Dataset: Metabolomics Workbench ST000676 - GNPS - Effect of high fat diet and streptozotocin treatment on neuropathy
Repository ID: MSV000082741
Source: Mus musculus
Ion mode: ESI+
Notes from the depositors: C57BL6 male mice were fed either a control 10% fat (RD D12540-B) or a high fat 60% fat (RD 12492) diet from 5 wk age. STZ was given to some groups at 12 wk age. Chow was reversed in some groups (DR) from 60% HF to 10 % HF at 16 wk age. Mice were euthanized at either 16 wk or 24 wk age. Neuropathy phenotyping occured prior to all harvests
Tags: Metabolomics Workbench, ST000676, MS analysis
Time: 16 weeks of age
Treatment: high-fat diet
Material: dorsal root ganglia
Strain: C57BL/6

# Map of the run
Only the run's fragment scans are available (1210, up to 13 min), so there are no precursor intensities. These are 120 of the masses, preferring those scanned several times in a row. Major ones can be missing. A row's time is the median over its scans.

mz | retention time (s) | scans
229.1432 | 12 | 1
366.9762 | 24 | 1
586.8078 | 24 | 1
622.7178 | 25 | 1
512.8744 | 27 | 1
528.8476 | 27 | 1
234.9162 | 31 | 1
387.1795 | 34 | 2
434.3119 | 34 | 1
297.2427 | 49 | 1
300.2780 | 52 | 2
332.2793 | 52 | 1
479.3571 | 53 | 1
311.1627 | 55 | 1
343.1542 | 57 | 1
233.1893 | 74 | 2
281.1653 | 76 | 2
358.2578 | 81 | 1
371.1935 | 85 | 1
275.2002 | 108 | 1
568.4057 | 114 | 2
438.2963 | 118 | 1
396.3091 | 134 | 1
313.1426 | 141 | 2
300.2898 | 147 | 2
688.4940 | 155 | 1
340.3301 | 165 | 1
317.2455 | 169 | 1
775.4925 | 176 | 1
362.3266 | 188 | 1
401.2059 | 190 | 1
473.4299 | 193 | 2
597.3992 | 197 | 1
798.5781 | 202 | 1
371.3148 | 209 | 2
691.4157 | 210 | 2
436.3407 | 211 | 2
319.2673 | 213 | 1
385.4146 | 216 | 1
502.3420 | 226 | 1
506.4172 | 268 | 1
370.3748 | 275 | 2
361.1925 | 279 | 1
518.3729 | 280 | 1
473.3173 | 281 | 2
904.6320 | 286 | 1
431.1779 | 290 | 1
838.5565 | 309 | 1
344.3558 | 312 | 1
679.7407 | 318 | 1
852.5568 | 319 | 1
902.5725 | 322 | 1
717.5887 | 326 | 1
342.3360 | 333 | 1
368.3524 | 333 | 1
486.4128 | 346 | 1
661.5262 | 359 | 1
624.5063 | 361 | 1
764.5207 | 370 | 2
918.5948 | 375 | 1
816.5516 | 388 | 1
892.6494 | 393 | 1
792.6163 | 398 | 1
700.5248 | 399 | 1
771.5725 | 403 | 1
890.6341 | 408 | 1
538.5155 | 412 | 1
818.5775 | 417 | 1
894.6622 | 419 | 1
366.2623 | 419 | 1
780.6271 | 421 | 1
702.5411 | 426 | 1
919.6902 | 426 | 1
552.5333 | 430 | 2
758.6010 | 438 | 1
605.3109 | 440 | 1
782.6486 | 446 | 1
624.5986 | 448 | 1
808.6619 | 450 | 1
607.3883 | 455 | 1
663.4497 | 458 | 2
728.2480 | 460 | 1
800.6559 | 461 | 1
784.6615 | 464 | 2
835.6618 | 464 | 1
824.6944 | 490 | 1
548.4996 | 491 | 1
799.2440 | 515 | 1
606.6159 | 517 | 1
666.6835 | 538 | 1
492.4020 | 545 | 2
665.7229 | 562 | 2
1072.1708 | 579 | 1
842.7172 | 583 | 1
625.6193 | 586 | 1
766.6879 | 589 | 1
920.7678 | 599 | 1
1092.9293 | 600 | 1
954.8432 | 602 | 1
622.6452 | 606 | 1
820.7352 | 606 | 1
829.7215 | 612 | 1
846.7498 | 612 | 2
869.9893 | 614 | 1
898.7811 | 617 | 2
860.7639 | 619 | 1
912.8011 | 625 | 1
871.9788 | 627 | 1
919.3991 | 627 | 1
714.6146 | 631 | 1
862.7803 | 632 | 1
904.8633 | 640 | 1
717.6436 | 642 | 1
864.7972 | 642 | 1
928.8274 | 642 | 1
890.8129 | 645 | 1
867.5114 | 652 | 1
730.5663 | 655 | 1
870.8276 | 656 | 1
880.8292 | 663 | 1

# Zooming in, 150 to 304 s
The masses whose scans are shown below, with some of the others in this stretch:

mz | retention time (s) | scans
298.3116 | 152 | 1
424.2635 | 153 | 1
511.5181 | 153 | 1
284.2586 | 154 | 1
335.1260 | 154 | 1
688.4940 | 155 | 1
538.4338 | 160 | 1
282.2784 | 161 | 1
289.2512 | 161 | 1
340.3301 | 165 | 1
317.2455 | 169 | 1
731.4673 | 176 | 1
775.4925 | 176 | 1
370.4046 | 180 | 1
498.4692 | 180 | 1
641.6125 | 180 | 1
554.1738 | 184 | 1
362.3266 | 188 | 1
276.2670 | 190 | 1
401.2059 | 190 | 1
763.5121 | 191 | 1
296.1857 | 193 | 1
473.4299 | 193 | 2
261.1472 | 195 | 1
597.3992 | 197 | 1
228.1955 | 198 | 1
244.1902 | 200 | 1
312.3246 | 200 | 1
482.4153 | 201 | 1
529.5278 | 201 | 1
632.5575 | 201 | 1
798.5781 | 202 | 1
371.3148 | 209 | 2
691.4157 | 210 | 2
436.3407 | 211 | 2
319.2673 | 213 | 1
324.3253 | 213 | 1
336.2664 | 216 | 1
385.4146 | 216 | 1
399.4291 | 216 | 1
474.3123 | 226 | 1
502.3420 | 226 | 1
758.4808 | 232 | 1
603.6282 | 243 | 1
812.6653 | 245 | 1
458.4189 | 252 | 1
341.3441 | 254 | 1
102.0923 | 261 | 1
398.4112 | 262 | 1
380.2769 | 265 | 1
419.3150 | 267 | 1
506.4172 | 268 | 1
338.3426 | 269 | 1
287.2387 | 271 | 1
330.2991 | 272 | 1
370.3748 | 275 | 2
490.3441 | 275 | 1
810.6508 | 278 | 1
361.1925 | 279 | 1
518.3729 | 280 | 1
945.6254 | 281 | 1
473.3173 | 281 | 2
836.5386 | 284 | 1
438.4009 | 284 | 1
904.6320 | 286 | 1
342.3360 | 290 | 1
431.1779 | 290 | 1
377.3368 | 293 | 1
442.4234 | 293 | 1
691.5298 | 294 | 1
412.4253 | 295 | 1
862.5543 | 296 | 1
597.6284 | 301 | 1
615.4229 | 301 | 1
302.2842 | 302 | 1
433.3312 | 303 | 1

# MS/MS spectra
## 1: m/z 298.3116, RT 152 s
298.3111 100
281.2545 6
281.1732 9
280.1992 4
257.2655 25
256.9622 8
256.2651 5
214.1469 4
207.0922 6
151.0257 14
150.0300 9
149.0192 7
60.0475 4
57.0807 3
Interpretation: Best ion formula, uncertain: C19H40NO+. A better scan would help confirm this.

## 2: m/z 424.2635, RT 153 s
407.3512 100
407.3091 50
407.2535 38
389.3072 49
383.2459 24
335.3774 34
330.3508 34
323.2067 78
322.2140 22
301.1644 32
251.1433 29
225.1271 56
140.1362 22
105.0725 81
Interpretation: No formula scored well. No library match.

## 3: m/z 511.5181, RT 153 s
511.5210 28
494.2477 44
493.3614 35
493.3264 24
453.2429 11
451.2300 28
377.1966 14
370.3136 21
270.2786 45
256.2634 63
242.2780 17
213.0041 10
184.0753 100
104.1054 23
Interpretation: The ion at 256.2634 would be the monomer if this is a proton-bound dimer. Candidate ion formulas, none certain: C32H67N2O2+, score 0.21. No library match.

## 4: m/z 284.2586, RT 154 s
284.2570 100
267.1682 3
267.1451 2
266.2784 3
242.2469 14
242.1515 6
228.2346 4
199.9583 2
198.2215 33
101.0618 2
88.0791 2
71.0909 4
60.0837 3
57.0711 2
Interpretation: The ion is C17H34NO2+. Estimated probability 0.98.
Fragment ions:
m/z 57.0711 C4H9+
m/z 198.2215 C13H28N+ loss of C4H6O2
m/z 242.2469 C15H32NO+ loss of C2H2O
m/z 284.2570 C17H34NO2+ precursor

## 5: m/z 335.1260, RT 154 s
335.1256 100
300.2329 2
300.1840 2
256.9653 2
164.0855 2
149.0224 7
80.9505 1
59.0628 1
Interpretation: Best ion formula, uncertain: C21H19O4+. A better scan would help confirm this.

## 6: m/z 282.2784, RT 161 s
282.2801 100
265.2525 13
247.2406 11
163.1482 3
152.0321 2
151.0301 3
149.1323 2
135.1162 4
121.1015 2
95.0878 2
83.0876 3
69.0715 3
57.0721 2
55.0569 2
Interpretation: C18H36NO+; most likely C18H35NO as [M+H]+. No structure assigned. Estimated probability 0.90. Likely class: Fatty Acyls.
Fragment ions:
m/z 121.1015 C9H13+
m/z 135.1162 C10H15+
m/z 149.1323 C11H17+
m/z 247.2406 C18H31+ loss of H2O + NH3
m/z 265.2525 C18H33O+ loss of NH3
m/z 282.2801 C18H36NO+ precursor

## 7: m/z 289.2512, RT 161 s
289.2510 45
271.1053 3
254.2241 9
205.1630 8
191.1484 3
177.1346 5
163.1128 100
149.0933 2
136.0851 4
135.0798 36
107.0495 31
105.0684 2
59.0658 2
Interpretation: The ion is C20H33O+. Estimated probability 0.99.
Fragment ions:
m/z 107.0495 C7H7O+ loss of C13H26
m/z 135.0798 C9H11O+ loss of C11H22
m/z 163.1128 C11H15O+ loss of C9H18
m/z 289.2510 C20H33O+ precursor

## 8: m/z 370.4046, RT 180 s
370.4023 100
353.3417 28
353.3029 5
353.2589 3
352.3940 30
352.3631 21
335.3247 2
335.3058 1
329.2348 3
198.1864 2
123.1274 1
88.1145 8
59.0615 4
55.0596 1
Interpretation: C24H52NO+; most likely C24H51NO as [M+H]+. No structure assigned.

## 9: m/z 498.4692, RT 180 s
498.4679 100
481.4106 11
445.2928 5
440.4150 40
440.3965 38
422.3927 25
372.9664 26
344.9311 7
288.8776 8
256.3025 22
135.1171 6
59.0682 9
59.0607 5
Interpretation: Small ions: 135.1171 C10H15+, 59.0607 C2H7N2+. No formula scored well. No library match.

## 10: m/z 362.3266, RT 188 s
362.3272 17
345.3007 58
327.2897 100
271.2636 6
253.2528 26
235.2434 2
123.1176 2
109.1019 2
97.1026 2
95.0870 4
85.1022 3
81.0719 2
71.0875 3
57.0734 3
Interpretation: Likely the lipid MG 17:0 (C20H40O4, [M+NH4]+). Estimated probability 0.83.
Fragment ions:
m/z 253.2528 C17H33O+
m/z 271.2636 C17H35O2+ loss of C3H9NO2
m/z 327.2897 C20H39O3+ loss of H2O + NH3
m/z 345.3007 C20H41O4+ loss of NH3
m/z 362.3272 C20H44NO4+ precursor

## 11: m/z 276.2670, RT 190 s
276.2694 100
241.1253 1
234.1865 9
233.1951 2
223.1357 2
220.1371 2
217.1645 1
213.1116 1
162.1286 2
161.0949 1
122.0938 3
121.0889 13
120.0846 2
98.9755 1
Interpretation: Best ion formula, uncertain: C19H34N+.

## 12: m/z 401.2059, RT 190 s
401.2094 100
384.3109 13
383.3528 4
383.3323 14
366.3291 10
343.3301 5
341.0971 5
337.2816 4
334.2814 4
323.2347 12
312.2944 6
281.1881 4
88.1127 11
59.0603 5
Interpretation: Best ion formula, uncertain: C22H34KO4+. Another ion of the same compound would help confirm this.

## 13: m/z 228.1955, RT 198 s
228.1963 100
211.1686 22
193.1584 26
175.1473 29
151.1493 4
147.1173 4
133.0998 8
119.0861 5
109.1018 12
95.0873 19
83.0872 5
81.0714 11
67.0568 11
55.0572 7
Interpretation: The ion is C13H26NO2+. Estimated probability 0.99.
Fragment ions:
m/z 109.1018 C8H13+ loss of C5H13NO2
m/z 119.0861 C9H11+
m/z 147.1173 C11H15+
m/z 151.1493 C11H19+ loss of C2H7NO2
m/z 175.1473 C13H19+ loss of 2 H2O + NH3
m/z 193.1584 C13H21O+ loss of H2O + NH3
m/z 211.1686 C13H23O2+ loss of NH3
m/z 228.1963 C13H26NO2+ precursor

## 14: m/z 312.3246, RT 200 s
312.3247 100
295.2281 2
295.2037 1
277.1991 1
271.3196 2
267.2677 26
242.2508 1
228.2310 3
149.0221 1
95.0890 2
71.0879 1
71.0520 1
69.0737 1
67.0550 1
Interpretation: C20H42NO+; most likely C20H41NO as [M+H]+. No structure assigned. Estimated probability 0.97.
Fragment ions:
m/z 228.2310 C14H30NO+ loss of C6H12
m/z 267.2677 C18H35O+ loss of C2H7N
m/z 312.3247 C20H42NO+ precursor

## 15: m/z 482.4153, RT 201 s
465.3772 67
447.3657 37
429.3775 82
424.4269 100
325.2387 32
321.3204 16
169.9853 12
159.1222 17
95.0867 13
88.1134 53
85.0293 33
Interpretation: Small ions: 95.0867 C7H11+, 88.1134 C5H14N+, 85.0293 C4H5O2+. No formula scored well. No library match.

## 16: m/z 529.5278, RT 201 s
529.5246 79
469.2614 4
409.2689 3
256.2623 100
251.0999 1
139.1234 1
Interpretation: Candidate ion formulas, none certain: C32H69N2O3+, score 0.61. Top candidate: [M+H]+ of C32H68N2O3. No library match.

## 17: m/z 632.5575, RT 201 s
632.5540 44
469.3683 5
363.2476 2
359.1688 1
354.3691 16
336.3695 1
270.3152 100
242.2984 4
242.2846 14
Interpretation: Candidate ion formulas, none certain: C40H74NO4+, score 0.39. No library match.

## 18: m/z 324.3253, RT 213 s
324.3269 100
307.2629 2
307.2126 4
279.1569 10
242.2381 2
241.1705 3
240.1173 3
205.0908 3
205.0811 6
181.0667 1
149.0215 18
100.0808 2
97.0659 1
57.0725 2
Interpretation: Best ion formula, uncertain: C21H42NO+. The call may need more than this one scan.

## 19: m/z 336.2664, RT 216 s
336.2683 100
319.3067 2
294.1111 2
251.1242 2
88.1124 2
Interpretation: Best ion formula, uncertain: C24H34N+.

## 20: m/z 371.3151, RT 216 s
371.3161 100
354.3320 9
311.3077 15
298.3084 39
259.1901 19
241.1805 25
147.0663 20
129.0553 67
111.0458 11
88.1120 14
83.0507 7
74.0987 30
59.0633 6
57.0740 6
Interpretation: C22H43O4+; most likely C22H42O4 as [M+H]+. No structure assigned. Estimated probability 0.98. Likely class: Fatty Acyls.
Fragment ions:
m/z 129.0553 C6H9O3+
m/z 147.0663 C6H11O4+
m/z 241.1805 C14H25O3+ loss of C8H18O
m/z 259.1901 C14H27O4+ loss of C8H16
m/z 371.3161 C22H43O4+ precursor

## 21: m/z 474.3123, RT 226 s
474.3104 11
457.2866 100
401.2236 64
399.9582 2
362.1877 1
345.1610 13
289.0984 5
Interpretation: Best ion formula, uncertain: C28H45NO3P+. Another ion of the same compound would help confirm this. Estimated probability 0.54.
Fragment ions:
m/z 289.0984 C16H18O3P+ loss of C12H27N
m/z 345.1610 C20H26O3P+ loss of C8H19N
m/z 401.2236 C24H34O3P+ loss of C4H11N
m/z 457.2866 C28H42O3P+ loss of NH3
m/z 474.3104 C28H45NO3P+ precursor

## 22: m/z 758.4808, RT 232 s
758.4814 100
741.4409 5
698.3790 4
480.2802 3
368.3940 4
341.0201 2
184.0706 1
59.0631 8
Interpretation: Best ion formula, uncertain: C44H64N5O6+. Another ion of the same compound would help confirm this.

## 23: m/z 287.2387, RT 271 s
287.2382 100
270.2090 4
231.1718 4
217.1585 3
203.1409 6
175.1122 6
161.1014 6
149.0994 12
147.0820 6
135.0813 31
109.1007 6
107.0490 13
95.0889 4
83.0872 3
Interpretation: Small ions: 135.0813 C9H11O+. No formula scored well. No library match.

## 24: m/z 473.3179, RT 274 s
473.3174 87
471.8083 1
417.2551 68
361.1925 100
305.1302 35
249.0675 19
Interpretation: Best ion formula, uncertain: C29H46O3P+. Estimated probability 0.72. Likely class: Benzene and substituted derivatives.
Fragment ions:
m/z 249.0675 C13H14O3P+
m/z 305.1302 C17H22O3P+ loss of C12H24
m/z 361.1925 C21H30O3P+ loss of C8H16
m/z 417.2551 C25H38O3P+ loss of C4H8
m/z 473.3174 C29H46O3P+ precursor

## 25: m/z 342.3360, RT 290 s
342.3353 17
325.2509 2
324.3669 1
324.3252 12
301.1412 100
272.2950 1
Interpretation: Best ion formula, uncertain: C21H44NO2+. Some main peaks are unassigned, so the spectrum may be mixed.

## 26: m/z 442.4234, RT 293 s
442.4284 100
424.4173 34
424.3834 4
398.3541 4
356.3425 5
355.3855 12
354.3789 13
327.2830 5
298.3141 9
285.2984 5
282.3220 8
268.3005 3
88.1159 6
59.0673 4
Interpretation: C27H56NO3+; most likely C27H55NO3 as [M+H]+. No structure assigned.

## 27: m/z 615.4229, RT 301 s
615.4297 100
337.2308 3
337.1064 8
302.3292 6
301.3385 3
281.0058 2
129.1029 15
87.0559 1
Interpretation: Small ions: 129.1029 C6H13N2O+, 87.0559 C3H7N2O+. No formula scored well. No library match.

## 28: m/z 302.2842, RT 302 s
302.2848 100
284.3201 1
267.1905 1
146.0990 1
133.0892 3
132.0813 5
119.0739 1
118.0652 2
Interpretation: Candidate ion formulas, none certain: C21H36N+, score 0.62. Top candidate: [M+H]+ of C21H35N. Under C21H36N+: fragments: 132.0813 C9H10N+, 118.0652 C8H8N+. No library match.

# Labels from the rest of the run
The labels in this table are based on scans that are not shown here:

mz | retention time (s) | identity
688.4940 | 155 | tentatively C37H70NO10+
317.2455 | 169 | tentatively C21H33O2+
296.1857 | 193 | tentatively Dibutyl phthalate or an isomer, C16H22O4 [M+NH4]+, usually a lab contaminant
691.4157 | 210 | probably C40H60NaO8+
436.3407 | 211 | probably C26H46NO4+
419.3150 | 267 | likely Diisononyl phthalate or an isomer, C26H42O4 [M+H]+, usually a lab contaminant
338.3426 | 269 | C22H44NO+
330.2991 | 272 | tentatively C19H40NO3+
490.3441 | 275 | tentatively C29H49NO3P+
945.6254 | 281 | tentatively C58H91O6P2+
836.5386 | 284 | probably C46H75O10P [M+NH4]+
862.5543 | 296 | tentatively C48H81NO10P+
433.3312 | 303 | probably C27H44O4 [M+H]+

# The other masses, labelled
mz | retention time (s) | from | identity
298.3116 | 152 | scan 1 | tentatively C19H40NO+
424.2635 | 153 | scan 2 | no label
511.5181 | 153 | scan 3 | no label
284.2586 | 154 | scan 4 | C17H34NO2+
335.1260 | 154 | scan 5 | tentatively C21H19O4+
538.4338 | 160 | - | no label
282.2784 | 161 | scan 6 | probably C18H35NO [M+H]+
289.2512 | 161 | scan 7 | C20H33O+
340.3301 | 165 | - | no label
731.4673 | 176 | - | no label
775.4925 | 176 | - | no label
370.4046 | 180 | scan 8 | probably C24H51NO [M+H]+
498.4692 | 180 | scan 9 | no label
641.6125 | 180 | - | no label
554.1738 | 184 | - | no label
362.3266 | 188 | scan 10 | likely MG 17:0, C20H40O4 [M+NH4]+
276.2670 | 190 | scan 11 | tentatively C19H34N+
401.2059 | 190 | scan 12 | tentatively C22H34KO4+
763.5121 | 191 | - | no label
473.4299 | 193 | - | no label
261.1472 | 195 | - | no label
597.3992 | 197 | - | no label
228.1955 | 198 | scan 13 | C13H26NO2+
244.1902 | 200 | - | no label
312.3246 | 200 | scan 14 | probably C20H41NO [M+H]+
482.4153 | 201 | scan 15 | no label
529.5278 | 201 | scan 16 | no label
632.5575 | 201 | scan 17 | no label
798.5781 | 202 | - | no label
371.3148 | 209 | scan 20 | probably C22H42O4 [M+H]+
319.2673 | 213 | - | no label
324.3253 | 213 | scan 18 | tentatively C21H42NO+
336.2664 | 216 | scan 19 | tentatively C24H34N+
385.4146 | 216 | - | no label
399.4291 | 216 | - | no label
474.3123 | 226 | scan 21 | tentatively C28H45NO3P+
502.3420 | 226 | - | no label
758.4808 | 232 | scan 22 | tentatively C44H64N5O6+
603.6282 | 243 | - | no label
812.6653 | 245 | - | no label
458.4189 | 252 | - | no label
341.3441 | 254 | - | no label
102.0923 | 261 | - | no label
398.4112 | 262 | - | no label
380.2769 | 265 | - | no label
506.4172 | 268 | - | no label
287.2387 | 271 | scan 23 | no label
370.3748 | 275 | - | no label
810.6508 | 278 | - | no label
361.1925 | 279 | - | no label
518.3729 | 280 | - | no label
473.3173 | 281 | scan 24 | tentatively C29H46O3P+
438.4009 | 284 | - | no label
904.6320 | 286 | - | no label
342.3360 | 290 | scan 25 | tentatively C21H44NO2+ (the spectrum may be mixed)
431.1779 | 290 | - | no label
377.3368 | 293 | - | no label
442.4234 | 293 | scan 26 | probably C27H55NO3 [M+H]+
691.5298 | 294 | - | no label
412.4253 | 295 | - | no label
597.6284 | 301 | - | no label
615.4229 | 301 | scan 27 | no label
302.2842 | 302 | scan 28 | no label